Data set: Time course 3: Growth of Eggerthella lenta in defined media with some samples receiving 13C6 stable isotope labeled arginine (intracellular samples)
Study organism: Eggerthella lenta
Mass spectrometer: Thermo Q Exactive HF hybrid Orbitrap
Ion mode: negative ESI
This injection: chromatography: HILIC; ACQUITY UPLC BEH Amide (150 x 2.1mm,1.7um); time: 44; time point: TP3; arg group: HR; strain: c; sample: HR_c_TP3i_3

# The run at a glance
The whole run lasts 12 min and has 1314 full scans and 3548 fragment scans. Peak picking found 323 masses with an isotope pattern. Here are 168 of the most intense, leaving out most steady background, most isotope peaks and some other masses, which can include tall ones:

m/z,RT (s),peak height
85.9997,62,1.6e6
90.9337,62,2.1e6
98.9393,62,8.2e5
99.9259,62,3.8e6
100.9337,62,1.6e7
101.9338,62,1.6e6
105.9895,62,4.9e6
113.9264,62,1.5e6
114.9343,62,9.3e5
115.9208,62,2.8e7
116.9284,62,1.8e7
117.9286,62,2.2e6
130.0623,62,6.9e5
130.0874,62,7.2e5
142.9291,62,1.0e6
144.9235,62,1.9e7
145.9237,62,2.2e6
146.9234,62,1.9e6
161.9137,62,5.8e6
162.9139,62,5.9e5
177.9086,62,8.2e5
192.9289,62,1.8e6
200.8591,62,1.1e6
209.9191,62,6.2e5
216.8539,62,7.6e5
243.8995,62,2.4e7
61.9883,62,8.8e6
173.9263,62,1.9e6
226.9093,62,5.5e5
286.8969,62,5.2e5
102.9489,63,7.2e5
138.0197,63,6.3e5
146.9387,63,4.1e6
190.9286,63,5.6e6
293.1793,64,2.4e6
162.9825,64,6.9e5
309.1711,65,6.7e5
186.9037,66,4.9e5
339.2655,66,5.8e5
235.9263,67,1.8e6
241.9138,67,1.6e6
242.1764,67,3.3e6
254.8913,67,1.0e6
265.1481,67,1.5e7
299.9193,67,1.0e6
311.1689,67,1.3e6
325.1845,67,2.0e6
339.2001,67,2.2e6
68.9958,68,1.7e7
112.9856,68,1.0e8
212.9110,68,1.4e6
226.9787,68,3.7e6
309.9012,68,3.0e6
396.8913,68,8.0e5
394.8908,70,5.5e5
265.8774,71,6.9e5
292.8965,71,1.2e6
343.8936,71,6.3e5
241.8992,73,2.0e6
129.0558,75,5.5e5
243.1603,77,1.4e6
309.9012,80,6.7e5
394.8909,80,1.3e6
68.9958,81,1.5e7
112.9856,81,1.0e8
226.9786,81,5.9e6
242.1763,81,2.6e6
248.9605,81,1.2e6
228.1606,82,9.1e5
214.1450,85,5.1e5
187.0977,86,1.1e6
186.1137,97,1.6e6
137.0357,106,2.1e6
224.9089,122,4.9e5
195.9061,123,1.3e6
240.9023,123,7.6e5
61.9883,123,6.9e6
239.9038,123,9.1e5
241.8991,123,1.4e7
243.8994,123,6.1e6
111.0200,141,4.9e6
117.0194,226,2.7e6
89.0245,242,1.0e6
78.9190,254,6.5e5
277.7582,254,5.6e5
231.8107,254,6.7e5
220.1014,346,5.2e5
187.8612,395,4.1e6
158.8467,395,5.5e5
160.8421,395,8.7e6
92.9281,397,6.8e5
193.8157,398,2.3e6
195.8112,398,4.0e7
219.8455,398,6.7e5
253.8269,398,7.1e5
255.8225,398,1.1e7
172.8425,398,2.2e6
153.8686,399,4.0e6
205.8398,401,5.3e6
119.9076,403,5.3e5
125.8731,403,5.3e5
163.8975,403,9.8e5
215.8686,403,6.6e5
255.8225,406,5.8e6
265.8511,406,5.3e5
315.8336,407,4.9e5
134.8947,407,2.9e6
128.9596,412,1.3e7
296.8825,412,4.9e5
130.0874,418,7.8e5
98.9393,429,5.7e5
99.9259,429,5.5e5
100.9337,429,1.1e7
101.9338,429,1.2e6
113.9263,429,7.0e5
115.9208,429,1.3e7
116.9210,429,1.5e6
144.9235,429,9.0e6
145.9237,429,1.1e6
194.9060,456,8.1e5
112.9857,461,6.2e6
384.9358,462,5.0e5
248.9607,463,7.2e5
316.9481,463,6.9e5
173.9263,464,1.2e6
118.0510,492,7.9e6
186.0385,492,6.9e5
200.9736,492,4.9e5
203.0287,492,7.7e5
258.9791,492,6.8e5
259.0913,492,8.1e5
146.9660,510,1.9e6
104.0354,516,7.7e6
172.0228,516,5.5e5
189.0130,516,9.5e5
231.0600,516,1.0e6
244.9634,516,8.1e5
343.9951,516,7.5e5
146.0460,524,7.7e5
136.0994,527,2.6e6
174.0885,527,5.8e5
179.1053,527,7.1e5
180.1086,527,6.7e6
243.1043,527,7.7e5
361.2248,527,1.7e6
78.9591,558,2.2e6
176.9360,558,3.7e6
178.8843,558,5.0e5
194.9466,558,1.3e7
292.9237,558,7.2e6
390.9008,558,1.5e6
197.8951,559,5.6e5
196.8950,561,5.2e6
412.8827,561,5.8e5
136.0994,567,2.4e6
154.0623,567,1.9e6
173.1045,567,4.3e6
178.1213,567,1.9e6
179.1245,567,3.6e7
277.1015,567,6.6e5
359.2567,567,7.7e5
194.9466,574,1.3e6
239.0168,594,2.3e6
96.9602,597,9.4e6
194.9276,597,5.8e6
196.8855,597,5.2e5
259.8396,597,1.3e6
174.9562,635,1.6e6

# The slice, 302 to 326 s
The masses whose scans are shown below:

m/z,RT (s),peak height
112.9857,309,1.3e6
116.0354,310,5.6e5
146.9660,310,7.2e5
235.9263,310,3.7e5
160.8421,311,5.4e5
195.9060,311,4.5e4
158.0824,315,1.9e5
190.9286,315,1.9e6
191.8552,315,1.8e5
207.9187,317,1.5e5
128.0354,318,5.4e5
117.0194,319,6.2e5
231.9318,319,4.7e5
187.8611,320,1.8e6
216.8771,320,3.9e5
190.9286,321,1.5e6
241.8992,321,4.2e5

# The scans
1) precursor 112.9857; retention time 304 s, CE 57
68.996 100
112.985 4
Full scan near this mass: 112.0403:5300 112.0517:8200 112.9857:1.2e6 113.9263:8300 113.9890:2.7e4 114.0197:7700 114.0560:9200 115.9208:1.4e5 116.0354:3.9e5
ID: [M-H]- of C2HF3O2; best candidate, uncertain: Trifluoroacetic acid, O=C(O)C(F)(F)F. Estimated probability 0.63. Class: Carboxylic acids and derivatives. A better scan would help confirm this.
Ranked candidates for C2HF3O2 [M-H]-: 0.63 Trifluoroacetic acid, O=C(O)C(F)(F)F | 0.04 2,2-difluoro-2-hydroxyacetyl fluoride, O=C(F)C(O)(F)F | 0.33 not listed
Assigned peaks: m/z 68.996 CF3- (CO2 lost) | m/z 112.985 C2F3O2- (precursor)

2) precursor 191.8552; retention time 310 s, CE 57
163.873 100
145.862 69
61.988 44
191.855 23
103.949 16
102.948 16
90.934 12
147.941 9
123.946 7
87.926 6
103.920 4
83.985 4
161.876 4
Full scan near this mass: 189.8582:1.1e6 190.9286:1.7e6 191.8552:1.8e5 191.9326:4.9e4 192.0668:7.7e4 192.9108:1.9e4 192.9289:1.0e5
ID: Likely inorganic or metal-containing ion. Estimated probability 0.80.

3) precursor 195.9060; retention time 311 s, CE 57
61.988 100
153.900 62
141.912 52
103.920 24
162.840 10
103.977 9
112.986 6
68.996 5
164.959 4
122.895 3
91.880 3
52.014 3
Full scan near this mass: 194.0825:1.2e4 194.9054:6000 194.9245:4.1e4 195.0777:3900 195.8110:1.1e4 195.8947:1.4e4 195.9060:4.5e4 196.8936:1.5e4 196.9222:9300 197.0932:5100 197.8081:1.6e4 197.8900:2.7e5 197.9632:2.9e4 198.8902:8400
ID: Likely inorganic or metal-containing ion. Estimated probability 0.80.

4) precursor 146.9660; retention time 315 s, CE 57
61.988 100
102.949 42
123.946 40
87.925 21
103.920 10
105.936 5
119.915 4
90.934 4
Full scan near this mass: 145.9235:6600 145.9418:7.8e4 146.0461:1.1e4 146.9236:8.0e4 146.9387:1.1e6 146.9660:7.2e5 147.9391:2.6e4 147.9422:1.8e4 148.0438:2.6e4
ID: Likely inorganic or metal-containing ion. Estimated probability 0.80. The spectrum may be mixed.

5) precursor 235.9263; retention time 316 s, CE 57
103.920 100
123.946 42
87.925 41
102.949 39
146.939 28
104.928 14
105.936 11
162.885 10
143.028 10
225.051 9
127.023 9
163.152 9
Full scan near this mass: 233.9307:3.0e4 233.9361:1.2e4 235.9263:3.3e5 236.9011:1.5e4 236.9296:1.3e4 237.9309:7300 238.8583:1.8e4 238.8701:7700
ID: Likely inorganic or metal-containing ion. Estimated probability 0.80.

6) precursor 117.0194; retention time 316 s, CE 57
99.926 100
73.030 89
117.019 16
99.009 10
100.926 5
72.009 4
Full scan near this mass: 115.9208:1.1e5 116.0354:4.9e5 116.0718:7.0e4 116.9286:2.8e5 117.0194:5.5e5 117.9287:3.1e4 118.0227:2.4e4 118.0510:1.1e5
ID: Likely Succinic acid, O=C(O)CCC(=O)O (C4H6O4, [M-H]-).

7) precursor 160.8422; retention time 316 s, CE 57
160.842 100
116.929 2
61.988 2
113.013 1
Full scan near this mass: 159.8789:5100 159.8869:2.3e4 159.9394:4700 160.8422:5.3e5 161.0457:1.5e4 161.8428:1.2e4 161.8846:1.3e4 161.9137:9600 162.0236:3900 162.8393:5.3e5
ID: Likely inorganic or metal-containing ion. A better scan would help confirm this. Estimated probability 0.78.

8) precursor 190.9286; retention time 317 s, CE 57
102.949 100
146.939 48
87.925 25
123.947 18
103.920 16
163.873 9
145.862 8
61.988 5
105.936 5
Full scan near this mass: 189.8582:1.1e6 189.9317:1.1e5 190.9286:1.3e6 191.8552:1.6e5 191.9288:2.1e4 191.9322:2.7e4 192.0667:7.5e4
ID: Likely inorganic or metal-containing ion. Estimated probability 0.80.

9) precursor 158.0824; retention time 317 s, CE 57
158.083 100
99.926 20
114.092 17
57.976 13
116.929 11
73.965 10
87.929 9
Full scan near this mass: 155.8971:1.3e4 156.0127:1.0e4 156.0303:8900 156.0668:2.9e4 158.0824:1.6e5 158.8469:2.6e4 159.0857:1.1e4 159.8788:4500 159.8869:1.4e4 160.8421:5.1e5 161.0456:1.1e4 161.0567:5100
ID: Ion C7H12NO3-, likely [M-H]- of C7H13NO3; structure open.

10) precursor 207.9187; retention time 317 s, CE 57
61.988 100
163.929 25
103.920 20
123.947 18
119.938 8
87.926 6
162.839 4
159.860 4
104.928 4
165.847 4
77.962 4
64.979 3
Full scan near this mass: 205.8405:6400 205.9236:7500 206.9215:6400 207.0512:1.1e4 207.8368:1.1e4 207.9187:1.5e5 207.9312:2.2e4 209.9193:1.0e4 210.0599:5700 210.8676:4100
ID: Likely inorganic or metal-containing ion. Estimated probability 0.80.

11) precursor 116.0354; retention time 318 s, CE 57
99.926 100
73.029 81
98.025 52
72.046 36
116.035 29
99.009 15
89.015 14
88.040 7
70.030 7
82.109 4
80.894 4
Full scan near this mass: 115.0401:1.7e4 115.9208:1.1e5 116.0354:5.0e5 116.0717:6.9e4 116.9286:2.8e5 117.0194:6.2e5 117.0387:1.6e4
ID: The ion is C4H6NO3-. Estimated probability 1.00.
Assigned peaks: m/z 70.030 C3H4NO- (CH2O2 lost) | m/z 72.046 C3H6NO- (CO2 lost) | m/z 73.029 C3H5O2- (HNCO lost) | m/z 88.040 C3H6NO2- (CO lost) | m/z 98.025 C4H4NO2- (H2O lost) | m/z 99.009 C4H3O3- (NH3 lost) | m/z 116.035 C4H6NO3- (precursor)

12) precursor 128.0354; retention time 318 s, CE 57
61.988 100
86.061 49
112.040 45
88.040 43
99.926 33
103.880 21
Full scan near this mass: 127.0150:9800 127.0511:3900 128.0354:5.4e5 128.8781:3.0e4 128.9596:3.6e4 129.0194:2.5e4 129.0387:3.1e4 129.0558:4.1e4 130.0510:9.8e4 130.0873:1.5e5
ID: Tentative composition C5H6NO3-.

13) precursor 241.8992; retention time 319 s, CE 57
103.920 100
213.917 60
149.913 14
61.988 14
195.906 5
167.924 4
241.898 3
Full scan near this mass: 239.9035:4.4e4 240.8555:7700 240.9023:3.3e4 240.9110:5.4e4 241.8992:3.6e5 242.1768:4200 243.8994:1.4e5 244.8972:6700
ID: Likely inorganic or metal-containing ion. Estimated probability 0.80.

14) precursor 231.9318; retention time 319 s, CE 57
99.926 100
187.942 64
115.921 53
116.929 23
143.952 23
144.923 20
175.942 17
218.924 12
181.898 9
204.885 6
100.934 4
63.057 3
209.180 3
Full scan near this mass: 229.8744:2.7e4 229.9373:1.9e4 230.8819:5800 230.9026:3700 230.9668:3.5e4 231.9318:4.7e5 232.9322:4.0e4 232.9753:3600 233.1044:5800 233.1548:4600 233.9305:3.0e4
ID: Likely inorganic or metal-containing ion. Estimated probability 0.80.

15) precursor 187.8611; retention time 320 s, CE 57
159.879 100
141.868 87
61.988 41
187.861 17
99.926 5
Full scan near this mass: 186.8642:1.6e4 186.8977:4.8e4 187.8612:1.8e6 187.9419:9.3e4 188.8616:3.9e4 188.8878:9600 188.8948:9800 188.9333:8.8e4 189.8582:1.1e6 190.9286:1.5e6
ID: Likely inorganic or metal-containing ion. Estimated probability 0.80.

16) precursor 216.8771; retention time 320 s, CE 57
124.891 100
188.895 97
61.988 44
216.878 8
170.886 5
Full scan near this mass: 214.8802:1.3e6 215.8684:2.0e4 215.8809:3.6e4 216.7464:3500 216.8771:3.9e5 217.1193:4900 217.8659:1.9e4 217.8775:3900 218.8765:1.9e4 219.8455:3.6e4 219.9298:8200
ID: Likely inorganic or metal-containing ion. Estimated probability 0.80.

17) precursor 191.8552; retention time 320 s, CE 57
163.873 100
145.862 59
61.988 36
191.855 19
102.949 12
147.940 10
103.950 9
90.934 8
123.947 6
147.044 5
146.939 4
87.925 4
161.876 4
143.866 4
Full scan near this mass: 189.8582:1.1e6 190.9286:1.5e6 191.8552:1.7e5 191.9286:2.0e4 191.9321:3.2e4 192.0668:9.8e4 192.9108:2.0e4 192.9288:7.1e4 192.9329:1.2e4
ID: Likely inorganic or metal-containing ion. Estimated probability 0.80.

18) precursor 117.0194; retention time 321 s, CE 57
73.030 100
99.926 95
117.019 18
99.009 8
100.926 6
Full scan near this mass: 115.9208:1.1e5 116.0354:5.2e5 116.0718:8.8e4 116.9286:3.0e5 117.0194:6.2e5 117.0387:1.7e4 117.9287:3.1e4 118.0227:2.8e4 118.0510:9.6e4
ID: Likely Succinic acid, O=C(O)CCC(=O)O (C4H6O4, [M-H]-). Estimated probability 0.75.
Ranked candidates for C4H6O4 [M-H]-: 0.75 Succinic acid, O=C(O)CCC(=O)O | 0.25 not listed
Assigned peaks: m/z 73.030 C3H5O2- (CO2 lost) | m/z 99.009 C4H3O3- (H2O lost) | m/z 117.019 C4H5O4- (precursor)

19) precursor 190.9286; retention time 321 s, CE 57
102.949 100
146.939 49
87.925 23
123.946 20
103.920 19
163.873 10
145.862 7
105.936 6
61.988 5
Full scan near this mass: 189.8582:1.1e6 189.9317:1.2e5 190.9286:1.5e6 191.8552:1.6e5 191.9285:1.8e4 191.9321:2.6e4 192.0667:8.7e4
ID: Likely inorganic or metal-containing ion. Estimated probability 0.80.

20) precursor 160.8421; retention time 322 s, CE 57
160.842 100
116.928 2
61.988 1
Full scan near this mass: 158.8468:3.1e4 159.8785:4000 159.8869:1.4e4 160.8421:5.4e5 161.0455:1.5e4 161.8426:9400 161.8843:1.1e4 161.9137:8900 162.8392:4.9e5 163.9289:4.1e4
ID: Likely inorganic or metal-containing ion. A better scan would help confirm this. Estimated probability 0.78.

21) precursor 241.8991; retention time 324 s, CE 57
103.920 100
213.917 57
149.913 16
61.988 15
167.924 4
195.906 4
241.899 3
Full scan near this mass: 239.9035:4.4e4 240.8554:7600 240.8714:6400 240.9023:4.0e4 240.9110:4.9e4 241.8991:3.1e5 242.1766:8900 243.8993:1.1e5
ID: Likely inorganic or metal-containing ion. Estimated probability 0.80.

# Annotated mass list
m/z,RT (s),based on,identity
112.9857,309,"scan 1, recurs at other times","tentatively Trifluoroacetic acid, C2HF3O2 [M-H]-, usually a lab contaminant (perhaps background, or a peak's tail)"
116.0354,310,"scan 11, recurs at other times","C4H6NO3- (perhaps background, or a peak's tail)"
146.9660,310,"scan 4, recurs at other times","probably an inorganic or metal-containing ion (perhaps background, or a peak's tail)"
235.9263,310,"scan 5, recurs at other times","probably an inorganic or metal-containing ion (perhaps background, or a peak's tail)"
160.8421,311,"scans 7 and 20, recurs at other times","probably an inorganic or metal-containing ion (perhaps background, or a peak's tail)"
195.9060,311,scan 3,probably an inorganic or metal-containing ion
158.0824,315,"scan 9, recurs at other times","probably C7H13NO3 [M-H]- (perhaps background, or a peak's tail)"
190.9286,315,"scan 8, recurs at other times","probably an inorganic or metal-containing ion (perhaps background, or a peak's tail)"
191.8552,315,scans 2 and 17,probably an inorganic or metal-containing ion
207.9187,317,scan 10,probably an inorganic or metal-containing ion
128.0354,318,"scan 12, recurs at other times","tentatively C5H6NO3- (perhaps background, or a peak's tail)"
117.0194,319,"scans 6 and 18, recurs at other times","likely Succinic acid, C4H6O4 [M-H]- (perhaps background, or a peak's tail)"
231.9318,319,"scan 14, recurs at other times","probably an inorganic or metal-containing ion (perhaps background, or a peak's tail)"
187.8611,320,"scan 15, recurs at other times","probably an inorganic or metal-containing ion (perhaps background, or a peak's tail)"
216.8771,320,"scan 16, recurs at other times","probably an inorganic or metal-containing ion (perhaps background, or a peak's tail)"
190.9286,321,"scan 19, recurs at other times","probably an inorganic or metal-containing ion (perhaps background, or a peak's tail)"
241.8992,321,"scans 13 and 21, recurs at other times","probably an inorganic or metal-containing ion (perhaps background, or a peak's tail)"